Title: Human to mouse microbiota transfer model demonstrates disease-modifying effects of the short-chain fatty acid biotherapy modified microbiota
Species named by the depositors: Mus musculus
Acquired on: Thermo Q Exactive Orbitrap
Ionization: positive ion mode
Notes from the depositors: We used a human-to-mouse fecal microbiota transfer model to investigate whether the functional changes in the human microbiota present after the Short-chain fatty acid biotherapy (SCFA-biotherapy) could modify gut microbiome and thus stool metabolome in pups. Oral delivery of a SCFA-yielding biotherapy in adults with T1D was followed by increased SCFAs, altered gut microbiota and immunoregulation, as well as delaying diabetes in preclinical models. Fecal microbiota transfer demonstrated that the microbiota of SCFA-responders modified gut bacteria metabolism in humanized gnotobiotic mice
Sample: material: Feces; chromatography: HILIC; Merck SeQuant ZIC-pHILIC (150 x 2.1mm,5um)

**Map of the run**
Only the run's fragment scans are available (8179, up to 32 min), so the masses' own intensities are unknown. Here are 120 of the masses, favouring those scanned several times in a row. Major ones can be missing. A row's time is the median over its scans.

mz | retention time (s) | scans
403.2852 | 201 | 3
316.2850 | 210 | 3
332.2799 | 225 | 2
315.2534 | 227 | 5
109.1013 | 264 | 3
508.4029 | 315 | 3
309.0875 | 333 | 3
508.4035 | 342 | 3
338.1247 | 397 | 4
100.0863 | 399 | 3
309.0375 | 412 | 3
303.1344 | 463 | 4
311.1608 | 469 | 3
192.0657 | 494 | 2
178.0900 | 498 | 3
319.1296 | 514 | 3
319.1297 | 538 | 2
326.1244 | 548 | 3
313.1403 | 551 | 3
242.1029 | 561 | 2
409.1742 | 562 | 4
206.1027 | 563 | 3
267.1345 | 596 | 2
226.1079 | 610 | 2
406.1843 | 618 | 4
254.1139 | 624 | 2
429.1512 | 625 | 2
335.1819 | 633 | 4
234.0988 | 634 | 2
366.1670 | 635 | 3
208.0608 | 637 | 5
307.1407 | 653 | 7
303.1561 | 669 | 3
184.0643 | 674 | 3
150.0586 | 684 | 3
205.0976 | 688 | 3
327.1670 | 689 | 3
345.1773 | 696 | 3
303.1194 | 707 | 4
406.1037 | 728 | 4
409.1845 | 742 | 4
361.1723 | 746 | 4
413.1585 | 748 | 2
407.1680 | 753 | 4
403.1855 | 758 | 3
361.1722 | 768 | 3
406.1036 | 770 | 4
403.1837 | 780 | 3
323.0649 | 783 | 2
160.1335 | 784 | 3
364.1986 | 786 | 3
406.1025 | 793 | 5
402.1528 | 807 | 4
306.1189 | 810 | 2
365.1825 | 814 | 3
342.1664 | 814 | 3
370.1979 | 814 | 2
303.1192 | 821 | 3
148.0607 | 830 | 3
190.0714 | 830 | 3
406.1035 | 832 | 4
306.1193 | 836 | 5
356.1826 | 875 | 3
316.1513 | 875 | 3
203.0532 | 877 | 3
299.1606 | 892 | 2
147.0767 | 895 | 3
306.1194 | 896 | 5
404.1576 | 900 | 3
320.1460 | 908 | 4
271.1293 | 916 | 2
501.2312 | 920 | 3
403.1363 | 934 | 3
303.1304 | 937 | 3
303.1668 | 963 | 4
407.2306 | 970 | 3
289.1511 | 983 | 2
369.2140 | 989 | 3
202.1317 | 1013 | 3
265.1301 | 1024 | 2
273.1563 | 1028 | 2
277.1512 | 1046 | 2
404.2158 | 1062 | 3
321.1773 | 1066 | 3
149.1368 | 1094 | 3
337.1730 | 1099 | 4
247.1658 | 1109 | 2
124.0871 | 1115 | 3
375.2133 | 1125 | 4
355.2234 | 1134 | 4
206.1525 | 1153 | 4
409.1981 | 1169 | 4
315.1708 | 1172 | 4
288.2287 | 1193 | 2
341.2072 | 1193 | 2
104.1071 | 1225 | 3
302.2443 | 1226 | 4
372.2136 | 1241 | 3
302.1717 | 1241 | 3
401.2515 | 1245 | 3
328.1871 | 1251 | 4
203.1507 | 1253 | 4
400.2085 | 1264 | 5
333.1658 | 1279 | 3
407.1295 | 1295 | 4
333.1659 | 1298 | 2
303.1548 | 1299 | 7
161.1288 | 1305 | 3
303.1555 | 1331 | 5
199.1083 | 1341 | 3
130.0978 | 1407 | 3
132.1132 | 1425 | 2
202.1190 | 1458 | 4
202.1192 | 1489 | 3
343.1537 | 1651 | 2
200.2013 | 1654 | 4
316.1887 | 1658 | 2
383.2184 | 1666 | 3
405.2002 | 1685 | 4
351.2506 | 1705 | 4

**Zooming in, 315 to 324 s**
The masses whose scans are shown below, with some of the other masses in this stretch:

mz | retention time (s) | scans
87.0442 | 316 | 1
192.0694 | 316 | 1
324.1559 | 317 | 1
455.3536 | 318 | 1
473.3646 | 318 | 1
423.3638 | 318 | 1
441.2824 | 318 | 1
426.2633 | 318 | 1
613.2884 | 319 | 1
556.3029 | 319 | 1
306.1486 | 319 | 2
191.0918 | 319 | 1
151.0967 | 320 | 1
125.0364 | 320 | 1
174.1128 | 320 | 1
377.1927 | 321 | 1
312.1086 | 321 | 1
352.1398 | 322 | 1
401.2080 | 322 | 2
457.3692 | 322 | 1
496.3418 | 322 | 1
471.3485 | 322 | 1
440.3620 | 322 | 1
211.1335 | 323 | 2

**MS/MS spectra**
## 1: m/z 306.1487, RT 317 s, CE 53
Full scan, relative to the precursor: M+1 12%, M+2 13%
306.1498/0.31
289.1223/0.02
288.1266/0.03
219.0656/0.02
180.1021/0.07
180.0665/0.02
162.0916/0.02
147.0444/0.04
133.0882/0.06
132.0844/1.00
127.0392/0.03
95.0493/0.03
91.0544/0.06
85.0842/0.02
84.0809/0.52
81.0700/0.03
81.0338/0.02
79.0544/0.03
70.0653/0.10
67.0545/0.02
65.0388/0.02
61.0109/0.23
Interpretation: Ion formula probably C12H24N3O4S+.
Assigned peaks:
306.1498 = C12H24N3O4S+ precursor
180.1021 = C10H14NO2+
147.0444 = C9H7O2+
132.0844 = C6H14NS+
91.0544 = C7H7+
84.0809 = C5H10N+
70.0653 = C4H8N+
61.0109 = C2H5S+

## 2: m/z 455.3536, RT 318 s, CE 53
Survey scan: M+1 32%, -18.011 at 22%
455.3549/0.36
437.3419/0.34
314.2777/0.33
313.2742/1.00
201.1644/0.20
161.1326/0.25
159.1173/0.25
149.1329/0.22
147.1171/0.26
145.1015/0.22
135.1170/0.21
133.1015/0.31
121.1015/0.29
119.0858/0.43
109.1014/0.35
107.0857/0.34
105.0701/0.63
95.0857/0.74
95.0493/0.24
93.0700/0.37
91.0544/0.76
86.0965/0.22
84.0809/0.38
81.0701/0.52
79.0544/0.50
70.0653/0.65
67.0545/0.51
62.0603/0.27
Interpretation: Neutral losses: H2O to 437.3419. Fragments with one fitting formula: 161.1326 C12H17+, 159.1173 C12H15+, 149.1329 C11H17+, 147.1171 C11H15+, 145.1015 C11H13+, 135.1170 C10H15+, 133.1015 C10H13+, 121.1015 C9H13+, 119.0858 C9H11+, 109.1014 C8H13+, 107.0857 C8H11+, 105.0701 C8H9+, 95.0857 C7H11+, 95.0493 C6H7O+, 93.0700 C7H9+, 91.0544 C7H7+, 86.0965 C5H12N+, 84.0809 C5H10N+, 81.0701 C6H9+, 79.0544 C6H7+, 70.0653 C4H8N+, 67.0545 C5H7+, 62.0603 C2H8NO+. Often a marker: 91.0544 (benzyl or tropylium), 86.0965 (leucine or isoleucine immonium), 84.0809 (lysine or pipecolate immonium); isomers are possible.

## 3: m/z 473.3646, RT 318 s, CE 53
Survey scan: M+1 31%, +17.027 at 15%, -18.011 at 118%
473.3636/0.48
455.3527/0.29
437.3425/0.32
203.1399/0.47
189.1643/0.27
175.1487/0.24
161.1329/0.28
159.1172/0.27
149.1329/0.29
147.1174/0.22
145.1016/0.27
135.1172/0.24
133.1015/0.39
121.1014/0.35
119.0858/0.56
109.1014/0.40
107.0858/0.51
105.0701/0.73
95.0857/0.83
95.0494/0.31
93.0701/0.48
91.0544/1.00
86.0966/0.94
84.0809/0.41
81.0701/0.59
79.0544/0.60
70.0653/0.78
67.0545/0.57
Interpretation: Neutral losses: 2 H2O to 437.3425. Fragments with one fitting formula: 161.1329 C12H17+, 159.1172 C12H15+, 149.1329 C11H17+, 147.1174 C11H15+, 145.1016 C11H13+, 135.1172 C10H15+, 133.1015 C10H13+, 121.1014 C9H13+, 119.0858 C9H11+, 109.1014 C8H13+, 107.0858 C8H11+, 105.0701 C8H9+, 95.0857 C7H11+, 95.0494 C6H7O+, 93.0701 C7H9+, 91.0544 C7H7+, 86.0966 C5H12N+, 84.0809 C5H10N+, 81.0701 C6H9+, 79.0544 C6H7+, 70.0653 C4H8N+, 67.0545 C5H7+. Often a marker: 91.0544 (benzyl or tropylium), 86.0966 (leucine or isoleucine immonium), 84.0809 (lysine or pipecolate immonium); isomers are possible.

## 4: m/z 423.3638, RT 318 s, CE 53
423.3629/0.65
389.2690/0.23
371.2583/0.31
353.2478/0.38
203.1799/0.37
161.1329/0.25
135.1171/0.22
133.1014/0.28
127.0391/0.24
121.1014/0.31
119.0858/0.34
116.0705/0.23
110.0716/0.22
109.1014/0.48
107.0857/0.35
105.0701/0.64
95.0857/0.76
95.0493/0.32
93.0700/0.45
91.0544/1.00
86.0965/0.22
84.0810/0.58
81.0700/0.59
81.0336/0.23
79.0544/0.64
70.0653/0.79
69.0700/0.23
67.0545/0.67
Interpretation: Fragments with one fitting formula: 161.1329 C12H17+, 135.1171 C10H15+, 133.1014 C10H13+, 127.0391 C6H7O3+, 121.1014 C9H13+, 119.0858 C9H11+, 116.0705 C5H10NO2+, 110.0716 C5H8N3+, 109.1014 C8H13+, 107.0857 C8H11+, 105.0701 C8H9+, 95.0857 C7H11+, 95.0493 C6H7O+, 93.0700 C7H9+, 91.0544 C7H7+, 86.0965 C5H12N+, 84.0810 C5H10N+, 81.0700 C6H9+, 81.0336 C5H5O+, 79.0544 C6H7+, 70.0653 C4H8N+, 69.0700 C5H9+, 67.0545 C5H7+. Often a marker: 110.0716 (histidine immonium), 91.0544 (benzyl or tropylium), 86.0965 (leucine or isoleucine immonium); isomers are possible. The spectrum may be mixed.

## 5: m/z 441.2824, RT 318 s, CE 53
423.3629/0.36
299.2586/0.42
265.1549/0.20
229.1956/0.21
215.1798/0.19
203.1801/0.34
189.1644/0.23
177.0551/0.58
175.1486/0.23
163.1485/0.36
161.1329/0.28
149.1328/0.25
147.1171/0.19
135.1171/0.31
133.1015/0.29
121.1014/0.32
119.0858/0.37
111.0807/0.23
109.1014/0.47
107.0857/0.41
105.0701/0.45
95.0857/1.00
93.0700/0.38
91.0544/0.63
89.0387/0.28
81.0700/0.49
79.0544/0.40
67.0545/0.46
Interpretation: Fragments with one fitting formula: 163.1485 C12H19+, 161.1329 C12H17+, 149.1328 C11H17+, 147.1171 C11H15+, 135.1171 C10H15+, 133.1015 C10H13+, 121.1014 C9H13+, 119.0858 C9H11+, 111.0807 C7H11O+, 109.1014 C8H13+, 107.0857 C8H11+, 105.0701 C8H9+, 95.0857 C7H11+, 93.0700 C7H9+, 91.0544 C7H7+, 89.0387 C7H5+, 81.0700 C6H9+, 79.0544 C6H7+, 67.0545 C5H7+. Often a marker: 91.0544 (benzyl or tropylium); isomers are possible. The spectrum may be mixed.

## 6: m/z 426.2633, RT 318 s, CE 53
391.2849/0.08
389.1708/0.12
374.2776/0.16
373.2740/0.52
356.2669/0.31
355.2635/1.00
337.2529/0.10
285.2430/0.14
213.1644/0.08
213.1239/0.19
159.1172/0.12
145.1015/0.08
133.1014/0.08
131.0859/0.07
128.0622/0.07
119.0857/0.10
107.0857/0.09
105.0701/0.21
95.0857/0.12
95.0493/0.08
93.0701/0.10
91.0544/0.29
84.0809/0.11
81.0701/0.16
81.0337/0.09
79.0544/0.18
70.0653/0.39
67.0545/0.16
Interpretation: Fragments with one fitting formula: 159.1172 C12H15+, 145.1015 C11H13+, 133.1014 C10H13+, 131.0859 C10H11+, 119.0857 C9H11+, 107.0857 C8H11+, 105.0701 C8H9+, 95.0857 C7H11+, 95.0493 C6H7O+, 93.0701 C7H9+, 91.0544 C7H7+, 84.0809 C5H10N+, 81.0701 C6H9+, 81.0337 C5H5O+, 79.0544 C6H7+, 70.0653 C4H8N+, 67.0545 C5H7+. Often a marker: 91.0544 (benzyl or tropylium), 70.0653 (proline immonium); isomers are possible. The spectrum may be mixed.

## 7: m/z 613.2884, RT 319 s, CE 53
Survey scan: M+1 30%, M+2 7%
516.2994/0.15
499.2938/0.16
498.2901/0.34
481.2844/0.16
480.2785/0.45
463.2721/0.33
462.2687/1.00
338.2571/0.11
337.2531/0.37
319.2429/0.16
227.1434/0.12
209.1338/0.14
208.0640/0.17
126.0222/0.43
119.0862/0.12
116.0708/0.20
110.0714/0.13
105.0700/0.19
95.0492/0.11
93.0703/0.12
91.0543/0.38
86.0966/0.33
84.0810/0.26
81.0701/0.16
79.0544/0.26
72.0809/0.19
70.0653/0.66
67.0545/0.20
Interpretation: Fragments with one fitting formula: 119.0862 C9H11+, 116.0708 C5H10NO2+, 110.0714 C5H8N3+, 105.0700 C8H9+, 95.0492 C6H7O+, 93.0703 C7H9+, 91.0543 C7H7+, 86.0966 C5H12N+, 84.0810 C5H10N+, 81.0701 C6H9+, 79.0544 C6H7+, 72.0809 C4H10N+, 70.0653 C4H8N+, 67.0545 C5H7+. Often a marker: 91.0543 (benzyl or tropylium), 86.0966 (leucine or isoleucine immonium), 84.0810 (lysine or pipecolate immonium); isomers are possible.

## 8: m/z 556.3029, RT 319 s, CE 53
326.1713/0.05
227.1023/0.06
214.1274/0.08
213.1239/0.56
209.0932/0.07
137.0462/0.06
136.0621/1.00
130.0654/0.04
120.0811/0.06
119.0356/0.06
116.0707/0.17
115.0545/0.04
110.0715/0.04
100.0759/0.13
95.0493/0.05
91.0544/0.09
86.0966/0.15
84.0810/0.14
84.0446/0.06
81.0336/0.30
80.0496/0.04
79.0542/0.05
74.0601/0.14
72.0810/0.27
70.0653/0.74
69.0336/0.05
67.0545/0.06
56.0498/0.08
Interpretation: Fragments with one fitting formula: 137.0462 C5H5N4O+, 136.0621 C5H6N5+, 120.0811 C8H10N+, 119.0356 C5H3N4+, 116.0707 C5H10NO2+, 100.0759 C5H10NO+, 95.0493 C6H7O+, 91.0544 C7H7+, 86.0966 C5H12N+, 84.0810 C5H10N+, 84.0446 C4H6NO+, 81.0336 C5H5O+, 74.0601 C3H8NO+, 72.0810 C4H10N+, 70.0653 C4H8N+, 69.0336 C4H5O+, 67.0545 C5H7+, 56.0498 C3H6N+. Often a marker: 136.0621 (protonated adenine), 86.0966 (leucine or isoleucine immonium), 70.0653 (proline immonium); isomers are possible. The spectrum may be mixed.

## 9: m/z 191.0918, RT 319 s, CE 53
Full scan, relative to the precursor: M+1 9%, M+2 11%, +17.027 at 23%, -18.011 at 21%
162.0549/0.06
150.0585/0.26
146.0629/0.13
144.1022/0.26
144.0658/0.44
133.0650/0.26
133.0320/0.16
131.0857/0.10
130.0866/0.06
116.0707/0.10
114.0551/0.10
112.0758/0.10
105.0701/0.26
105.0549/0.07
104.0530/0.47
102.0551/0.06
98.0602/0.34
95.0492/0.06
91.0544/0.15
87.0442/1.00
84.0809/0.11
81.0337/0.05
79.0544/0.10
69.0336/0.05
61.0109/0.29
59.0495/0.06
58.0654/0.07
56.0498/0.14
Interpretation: Fragments with one fitting formula: 144.0658 C6H10NO3+, 130.0866 C6H12NO2+, 116.0707 C5H10NO2+, 114.0551 C5H8NO2+, 112.0758 C6H10NO+, 98.0602 C5H8NO+, 87.0442 C4H7O2+, 84.0809 C5H10N+, 69.0336 C4H5O+, 59.0495 C3H7O+, 58.0654 C3H8N+, 56.0498 C3H6N+.

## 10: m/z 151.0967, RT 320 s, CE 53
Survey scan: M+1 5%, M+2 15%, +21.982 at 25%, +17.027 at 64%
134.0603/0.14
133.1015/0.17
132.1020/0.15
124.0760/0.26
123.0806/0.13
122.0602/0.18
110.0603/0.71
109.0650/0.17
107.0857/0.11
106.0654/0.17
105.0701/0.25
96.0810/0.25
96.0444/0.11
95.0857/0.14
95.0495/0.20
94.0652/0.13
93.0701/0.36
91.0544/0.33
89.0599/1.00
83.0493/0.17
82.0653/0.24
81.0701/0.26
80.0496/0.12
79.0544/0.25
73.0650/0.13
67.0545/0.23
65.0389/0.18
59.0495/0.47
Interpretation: The ion is C6H15O4+.

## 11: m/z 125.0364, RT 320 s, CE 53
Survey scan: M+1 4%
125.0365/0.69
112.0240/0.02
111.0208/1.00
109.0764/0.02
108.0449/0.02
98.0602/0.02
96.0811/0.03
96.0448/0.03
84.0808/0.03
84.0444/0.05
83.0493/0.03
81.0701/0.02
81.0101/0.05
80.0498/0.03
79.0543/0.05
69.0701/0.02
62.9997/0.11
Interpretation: Ion formula probably C3H10O3P+.
Ranked candidates for C3H9O3P [M+H]+:
0.51 Dimethyl methylphosphonate, COP(C)(=O)OC
0.49 not listed
Assigned peaks:
125.0365 = C3H10O3P+ precursor
111.0208 = C2H8O3P+ (CH2 lost)

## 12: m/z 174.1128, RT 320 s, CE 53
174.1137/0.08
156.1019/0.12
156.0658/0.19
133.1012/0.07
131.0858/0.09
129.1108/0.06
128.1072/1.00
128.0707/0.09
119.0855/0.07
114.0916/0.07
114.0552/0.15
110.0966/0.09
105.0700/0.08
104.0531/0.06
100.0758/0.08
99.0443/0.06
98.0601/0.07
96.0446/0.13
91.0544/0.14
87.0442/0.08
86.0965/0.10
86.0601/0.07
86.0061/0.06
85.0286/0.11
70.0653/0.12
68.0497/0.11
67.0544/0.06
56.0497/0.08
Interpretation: Likely formula C8H15NO3 ([M+H]+, ion C8H16NO3+).
Ranked candidates for C8H15NO3 [M+H]+:
0.07 CC(=O)CC(C)NC(C)C(=O)O
0.06 N-acetyl-l-leucine, CC(=O)NC(CC(C)C)C(=O)O
0.05 3-methyl-2-(2-oxopropylamino)butanoic acid, CC(=O)CNC(C(=O)O)C(C)C
0.82 not listed
Assigned peaks:
174.1137 = C8H16NO3+ precursor
156.1019 = C8H14NO2+ (H2O lost)
128.1072 = C7H14NO+ (CH2O2 lost)
128.0707 = C6H10NO2+ (C2H6O lost)
114.0916 = C6H12NO+ (C2H4O2 lost)
114.0552 = C5H8NO2+ (C3H8O lost)
110.0966 = C7H12N+ (CH2O2 + H2O lost)
100.0758 = C5H10NO+ (C3H6O2 lost)
99.0443 = C5H7O2+ (C3H9NO lost)
98.0601 = C5H8NO+ (C3H8O2 lost)
96.0446 = C5H6NO+
91.0544 = C7H7+
87.0442 = C4H7O2+ (C4H9NO lost)
86.0965 = C5H12N+ (C3H4O3 lost)
86.0601 = C4H8NO+ (C4H8O2 lost)
85.0286 = C4H5O2+ (C4H11NO lost)
70.0653 = C4H8N+
68.0497 = C4H6N+
67.0544 = C5H7+
56.0497 = C3H6N+

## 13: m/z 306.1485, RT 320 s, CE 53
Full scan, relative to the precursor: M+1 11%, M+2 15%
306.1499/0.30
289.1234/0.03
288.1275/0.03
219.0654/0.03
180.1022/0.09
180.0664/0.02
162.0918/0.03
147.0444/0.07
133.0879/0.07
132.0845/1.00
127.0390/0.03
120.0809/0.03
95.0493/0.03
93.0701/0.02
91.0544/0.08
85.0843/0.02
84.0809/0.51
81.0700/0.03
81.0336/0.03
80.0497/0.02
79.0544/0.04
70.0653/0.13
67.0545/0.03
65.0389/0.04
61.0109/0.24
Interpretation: Ion formula probably C12H24N3O4S+.
Assigned peaks:
306.1499 = C12H24N3O4S+ precursor
180.1022 = C10H14NO2+
147.0444 = C9H7O2+
132.0845 = C6H14NS+
91.0544 = C7H7+
84.0809 = C5H10N+
70.0653 = C4H8N+
61.0109 = C2H5S+

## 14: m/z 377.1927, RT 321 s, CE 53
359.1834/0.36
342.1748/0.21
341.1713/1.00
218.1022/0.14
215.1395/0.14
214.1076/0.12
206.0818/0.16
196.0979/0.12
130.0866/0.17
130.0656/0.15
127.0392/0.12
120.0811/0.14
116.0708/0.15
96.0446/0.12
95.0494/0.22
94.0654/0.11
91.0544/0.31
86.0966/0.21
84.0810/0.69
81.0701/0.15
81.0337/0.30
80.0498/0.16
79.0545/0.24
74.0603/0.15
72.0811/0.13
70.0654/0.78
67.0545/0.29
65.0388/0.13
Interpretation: Ion formula probably C16H29N2O8+. This spectrum alone may not be enough to confirm it. The spectrum may be mixed.
Assigned peaks:
341.1713 = C16H25N2O6+ (2 H2O lost)
218.1022 = C9H16NO5+
215.1395 = C10H19N2O3+
214.1076 = C10H16NO4+
206.0818 = C11H12NO3+
196.0979 = C10H14NO3+
130.0866 = C6H12NO2+
130.0656 = C9H8N+
127.0392 = C6H7O3+
120.0811 = C8H10N+
116.0708 = C5H10NO2+
96.0446 = C5H6NO+
95.0494 = C6H7O+
94.0654 = C6H8N+
91.0544 = C7H7+
86.0966 = C5H12N+
84.0810 = C5H10N+
81.0701 = C6H9+
81.0337 = C5H5O+
80.0498 = C5H6N+
79.0545 = C6H7+
74.0603 = C3H8NO+
72.0811 = C4H10N+
70.0654 = C4H8N+
67.0545 = C5H7+
65.0388 = C5H5+

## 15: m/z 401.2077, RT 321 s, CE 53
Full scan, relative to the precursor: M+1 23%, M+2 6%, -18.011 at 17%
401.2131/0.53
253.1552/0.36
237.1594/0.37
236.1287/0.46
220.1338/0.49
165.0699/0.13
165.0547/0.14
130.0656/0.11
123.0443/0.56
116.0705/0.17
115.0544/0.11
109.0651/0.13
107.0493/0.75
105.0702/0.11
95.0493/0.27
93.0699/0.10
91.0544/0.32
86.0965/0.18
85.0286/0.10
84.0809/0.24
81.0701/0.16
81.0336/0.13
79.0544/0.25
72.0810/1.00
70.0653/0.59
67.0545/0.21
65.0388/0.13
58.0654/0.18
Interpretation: Tentative formulas, best first: C22H29N2O5+ 0.83. The first would be C22H28N2O5 as [M+H]+. If C22H29N2O5+: assigned product ions: 253.1552 C13H21N2O3+, 237.1594 C13H21N2O2+, 236.1287 C13H18NO3+, 220.1338 C13H18NO2+, 165.0699 C13H9+, 165.0547 C9H9O3+, 130.0656 C9H8N+, 123.0443 C7H7O2+, 116.0705 C5H10NO2+, 115.0544 C9H7+, 109.0651 C7H9O+, 107.0493 C7H7O+, 105.0702 C8H9+, 95.0493 C6H7O+, 93.0699 C7H9+, 91.0544 C7H7+, 86.0965 C5H12N+, 85.0286 C4H5O2+, 84.0809 C5H10N+, 81.0701 C6H9+, 81.0336 C5H5O+, 79.0544 C6H7+, 72.0810 C4H10N+, 70.0653 C4H8N+, 67.0545 C5H7+, 65.0388 C5H5+, 58.0654 C3H8N+.

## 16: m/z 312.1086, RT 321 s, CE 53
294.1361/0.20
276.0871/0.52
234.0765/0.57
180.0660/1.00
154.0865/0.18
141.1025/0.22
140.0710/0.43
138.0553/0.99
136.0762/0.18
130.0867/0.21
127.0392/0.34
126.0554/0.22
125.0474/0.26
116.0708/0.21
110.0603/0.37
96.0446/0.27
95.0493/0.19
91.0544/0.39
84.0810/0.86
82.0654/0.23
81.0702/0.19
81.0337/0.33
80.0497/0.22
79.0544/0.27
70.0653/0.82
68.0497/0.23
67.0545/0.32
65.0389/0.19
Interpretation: Likely formula C14H17NO7 ([M+H]+, ion C14H18NO7+). The spectrum may be mixed.
Assigned peaks:
276.0871 = C14H14NO5+ (2 H2O lost)
234.0765 = C12H12NO4+ (C2H6O3 lost)
180.0660 = C9H10NO3+
154.0865 = C8H12NO2+
140.0710 = C7H10NO2+
138.0553 = C7H8NO2+
136.0762 = C8H10NO+
130.0867 = C6H12NO2+
127.0392 = C6H7O3+
126.0554 = C6H8NO2+
125.0474 = C6H7NO2+•
116.0708 = C5H10NO2+
110.0603 = C6H8NO+
96.0446 = C5H6NO+
95.0493 = C6H7O+
91.0544 = C7H7+
84.0810 = C5H10N+
82.0654 = C5H8N+
81.0702 = C6H9+
81.0337 = C5H5O+
80.0497 = C5H6N+
79.0544 = C6H7+
70.0653 = C4H8N+
68.0497 = C4H6N+
67.0545 = C5H7+
65.0389 = C5H5+

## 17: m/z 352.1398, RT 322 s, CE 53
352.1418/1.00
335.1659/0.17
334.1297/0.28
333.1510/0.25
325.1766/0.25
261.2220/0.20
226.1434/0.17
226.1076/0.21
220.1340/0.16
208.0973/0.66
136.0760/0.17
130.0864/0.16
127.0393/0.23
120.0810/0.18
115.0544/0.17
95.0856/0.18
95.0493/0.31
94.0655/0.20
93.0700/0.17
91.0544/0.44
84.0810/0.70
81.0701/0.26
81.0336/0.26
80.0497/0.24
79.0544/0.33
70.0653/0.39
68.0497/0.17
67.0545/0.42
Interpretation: Neutral losses: H2O to 334.1297. Tentative formulas, best first: C17H22NO7+ 0.92. The first would be C17H21NO7 as [M+H]+. If C17H22NO7+: peaks explained: 334.1297 C17H20NO6+, 226.1076 C11H16NO4+, 220.1340 C13H18NO2+, 208.0973 C11H14NO3+, 136.0760 C8H10NO+, 130.0864 C6H12NO2+, 127.0393 C6H7O3+, 120.0810 C8H10N+, 115.0544 C9H7+, 95.0856 C7H11+, 95.0493 C6H7O+, 94.0655 C6H8N+, 93.0700 C7H9+, 91.0544 C7H7+, 84.0810 C5H10N+, 81.0701 C6H9+, 81.0336 C5H5O+, 80.0497 C5H6N+, 79.0544 C6H7+, 70.0653 C4H8N+, 68.0497 C4H6N+, 67.0545 C5H7+. The spectrum may be mixed.

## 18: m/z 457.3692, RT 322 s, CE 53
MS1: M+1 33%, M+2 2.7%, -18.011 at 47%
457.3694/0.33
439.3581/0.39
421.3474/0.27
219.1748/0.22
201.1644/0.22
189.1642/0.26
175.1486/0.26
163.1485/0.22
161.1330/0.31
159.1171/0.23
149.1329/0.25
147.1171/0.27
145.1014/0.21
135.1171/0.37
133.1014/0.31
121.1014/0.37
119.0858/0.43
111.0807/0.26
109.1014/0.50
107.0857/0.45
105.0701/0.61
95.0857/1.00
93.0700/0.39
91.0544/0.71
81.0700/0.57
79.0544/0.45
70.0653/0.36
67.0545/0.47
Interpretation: Neutral losses: H2O to 439.3581, 2 H2O to 421.3474. Fragments with one fitting formula: 163.1485 C12H19+, 161.1330 C12H17+, 159.1171 C12H15+, 149.1329 C11H17+, 147.1171 C11H15+, 145.1014 C11H13+, 135.1171 C10H15+, 133.1014 C10H13+, 121.1014 C9H13+, 119.0858 C9H11+, 111.0807 C7H11O+, 109.1014 C8H13+, 107.0857 C8H11+, 105.0701 C8H9+, 95.0857 C7H11+, 93.0700 C7H9+, 91.0544 C7H7+, 81.0700 C6H9+, 79.0544 C6H7+, 70.0653 C4H8N+, 67.0545 C5H7+. Often a marker: 91.0544 (benzyl or tropylium), 70.0653 (proline immonium); isomers are possible.

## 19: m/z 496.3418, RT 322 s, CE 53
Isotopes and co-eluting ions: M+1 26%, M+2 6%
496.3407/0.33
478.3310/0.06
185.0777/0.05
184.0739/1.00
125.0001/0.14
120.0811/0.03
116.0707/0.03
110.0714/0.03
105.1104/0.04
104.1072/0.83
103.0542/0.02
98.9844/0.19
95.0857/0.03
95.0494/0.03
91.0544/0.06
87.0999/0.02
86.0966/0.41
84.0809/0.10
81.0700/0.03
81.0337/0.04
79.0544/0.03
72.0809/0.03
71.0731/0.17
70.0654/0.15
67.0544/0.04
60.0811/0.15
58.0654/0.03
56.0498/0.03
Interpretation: Lipid: LPC 16:0 (C24H50NO7P, [M+H]+).
Assigned peaks:
496.3407 = C24H51NO7P+ precursor
478.3310 = C24H49NO6P+ (H2O lost)
184.0739 = C5H15NO4P+
125.0001 = C2H6O4P+
104.1072 = C5H14NO+
98.9844 = H4O4P+
91.0544 = C7H7+
86.0966 = C5H12N+
84.0809 = C5H10N+
70.0654 = C4H8N+
67.0544 = C5H7+
60.0811 = C3H10N+

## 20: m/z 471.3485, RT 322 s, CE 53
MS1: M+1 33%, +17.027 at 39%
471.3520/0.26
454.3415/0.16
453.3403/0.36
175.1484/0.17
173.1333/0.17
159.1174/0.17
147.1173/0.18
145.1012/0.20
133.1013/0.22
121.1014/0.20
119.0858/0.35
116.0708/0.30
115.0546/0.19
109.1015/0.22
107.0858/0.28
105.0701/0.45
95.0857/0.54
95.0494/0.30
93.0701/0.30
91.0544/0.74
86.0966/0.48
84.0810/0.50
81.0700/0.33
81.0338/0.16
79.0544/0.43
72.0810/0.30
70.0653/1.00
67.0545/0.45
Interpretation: Fragments with one fitting formula: 173.1333 C13H17+, 159.1174 C12H15+, 147.1173 C11H15+, 145.1012 C11H13+, 133.1013 C10H13+, 121.1014 C9H13+, 119.0858 C9H11+, 116.0708 C5H10NO2+, 115.0546 C9H7+, 109.1015 C8H13+, 107.0858 C8H11+, 105.0701 C8H9+, 95.0857 C7H11+, 95.0494 C6H7O+, 93.0701 C7H9+, 91.0544 C7H7+, 86.0966 C5H12N+, 84.0810 C5H10N+, 81.0700 C6H9+, 81.0338 C5H5O+, 79.0544 C6H7+, 72.0810 C4H10N+, 70.0653 C4H8N+, 67.0545 C5H7+. Often a marker: 91.0544 (benzyl or tropylium), 86.0966 (leucine or isoleucine immonium), 84.0810 (lysine or pipecolate immonium); isomers are possible.

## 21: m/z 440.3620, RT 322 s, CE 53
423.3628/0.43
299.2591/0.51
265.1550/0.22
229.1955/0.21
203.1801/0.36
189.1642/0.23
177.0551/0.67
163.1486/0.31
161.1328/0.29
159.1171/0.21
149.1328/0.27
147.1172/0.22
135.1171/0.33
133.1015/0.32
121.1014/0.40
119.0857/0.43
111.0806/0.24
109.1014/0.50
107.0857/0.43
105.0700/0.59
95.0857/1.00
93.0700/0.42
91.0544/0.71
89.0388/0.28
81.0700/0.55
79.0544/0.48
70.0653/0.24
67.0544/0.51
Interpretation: Fragments with one fitting formula: 163.1486 C12H19+, 161.1328 C12H17+, 159.1171 C12H15+, 149.1328 C11H17+, 147.1172 C11H15+, 135.1171 C10H15+, 133.1015 C10H13+, 121.1014 C9H13+, 119.0857 C9H11+, 111.0806 C7H11O+, 109.1014 C8H13+, 107.0857 C8H11+, 105.0700 C8H9+, 95.0857 C7H11+, 93.0700 C7H9+, 91.0544 C7H7+, 89.0388 C7H5+, 81.0700 C6H9+, 79.0544 C6H7+, 70.0653 C4H8N+, 67.0544 C5H7+. Often a marker: 91.0544 (benzyl or tropylium), 70.0653 (proline immonium); isomers are possible. The spectrum may be mixed.

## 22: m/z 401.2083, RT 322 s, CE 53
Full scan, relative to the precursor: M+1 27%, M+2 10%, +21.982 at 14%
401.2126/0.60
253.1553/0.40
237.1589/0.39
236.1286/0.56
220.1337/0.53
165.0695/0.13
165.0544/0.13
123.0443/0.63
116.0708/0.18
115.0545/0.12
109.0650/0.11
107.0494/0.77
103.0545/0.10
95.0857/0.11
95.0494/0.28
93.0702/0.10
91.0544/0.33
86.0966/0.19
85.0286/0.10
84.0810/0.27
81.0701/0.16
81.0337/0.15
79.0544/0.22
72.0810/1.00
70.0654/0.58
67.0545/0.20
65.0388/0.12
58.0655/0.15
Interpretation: Fragments with one fitting formula: 123.0443 C7H7O2+, 116.0708 C5H10NO2+, 115.0545 C9H7+, 109.0650 C7H9O+, 107.0494 C7H7O+, 103.0545 C8H7+, 95.0857 C7H11+, 95.0494 C6H7O+, 93.0702 C7H9+, 91.0544 C7H7+, 86.0966 C5H12N+, 85.0286 C4H5O2+, 84.0810 C5H10N+, 81.0701 C6H9+, 81.0337 C5H5O+, 79.0544 C6H7+, 72.0810 C4H10N+, 70.0654 C4H8N+, 67.0545 C5H7+, 65.0388 C5H5+, 58.0655 C3H8N+. Often a marker: 91.0544 (benzyl or tropylium), 86.0966 (leucine or isoleucine immonium), 84.0810 (lysine or pipecolate immonium); isomers are possible. Tentative formulas, best first: C22H29N2O5+ 0.42.

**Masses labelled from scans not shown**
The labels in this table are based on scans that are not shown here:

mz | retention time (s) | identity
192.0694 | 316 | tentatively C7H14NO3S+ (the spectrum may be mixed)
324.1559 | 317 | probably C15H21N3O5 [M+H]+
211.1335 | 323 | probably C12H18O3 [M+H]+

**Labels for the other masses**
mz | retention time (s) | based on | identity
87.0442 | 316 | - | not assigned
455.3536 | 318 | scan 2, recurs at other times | not assigned (perhaps background, or a peak's tail)
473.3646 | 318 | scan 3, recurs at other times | not assigned (perhaps background, or a peak's tail)
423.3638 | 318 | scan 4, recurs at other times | not assigned (perhaps background, or a peak's tail)
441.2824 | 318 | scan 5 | not assigned
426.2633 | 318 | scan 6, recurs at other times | not assigned (perhaps background, or a peak's tail)
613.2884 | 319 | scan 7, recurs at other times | not assigned (perhaps background, or a peak's tail)
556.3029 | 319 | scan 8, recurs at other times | not assigned (perhaps background, or a peak's tail)
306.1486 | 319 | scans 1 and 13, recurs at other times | tentatively C12H24N3O4S+ (perhaps background, or a peak's tail)
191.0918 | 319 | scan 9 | not assigned
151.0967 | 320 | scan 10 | probably C6H15O4+
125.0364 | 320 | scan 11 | tentatively C3H10O3P+
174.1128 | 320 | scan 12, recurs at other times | probably C8H15NO3 [M+H]+ (perhaps background, or a peak's tail)
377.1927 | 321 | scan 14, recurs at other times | tentatively C16H29N2O8+ (the spectrum may be mixed) (perhaps background, or a peak's tail)
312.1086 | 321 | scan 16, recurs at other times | probably C14H17NO7 [M+H]+ (the spectrum may be mixed) (perhaps background, or a peak's tail)
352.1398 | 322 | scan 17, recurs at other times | not assigned (perhaps background, or a peak's tail)
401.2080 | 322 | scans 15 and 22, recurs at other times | not assigned (perhaps background, or a peak's tail)
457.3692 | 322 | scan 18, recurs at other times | not assigned (perhaps background, or a peak's tail)
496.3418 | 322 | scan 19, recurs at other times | LPC 16:0, C24H50NO7P [M+H]+ (perhaps background, or a peak's tail)
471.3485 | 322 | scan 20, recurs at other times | not assigned (perhaps background, or a peak's tail)
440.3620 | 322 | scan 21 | not assigned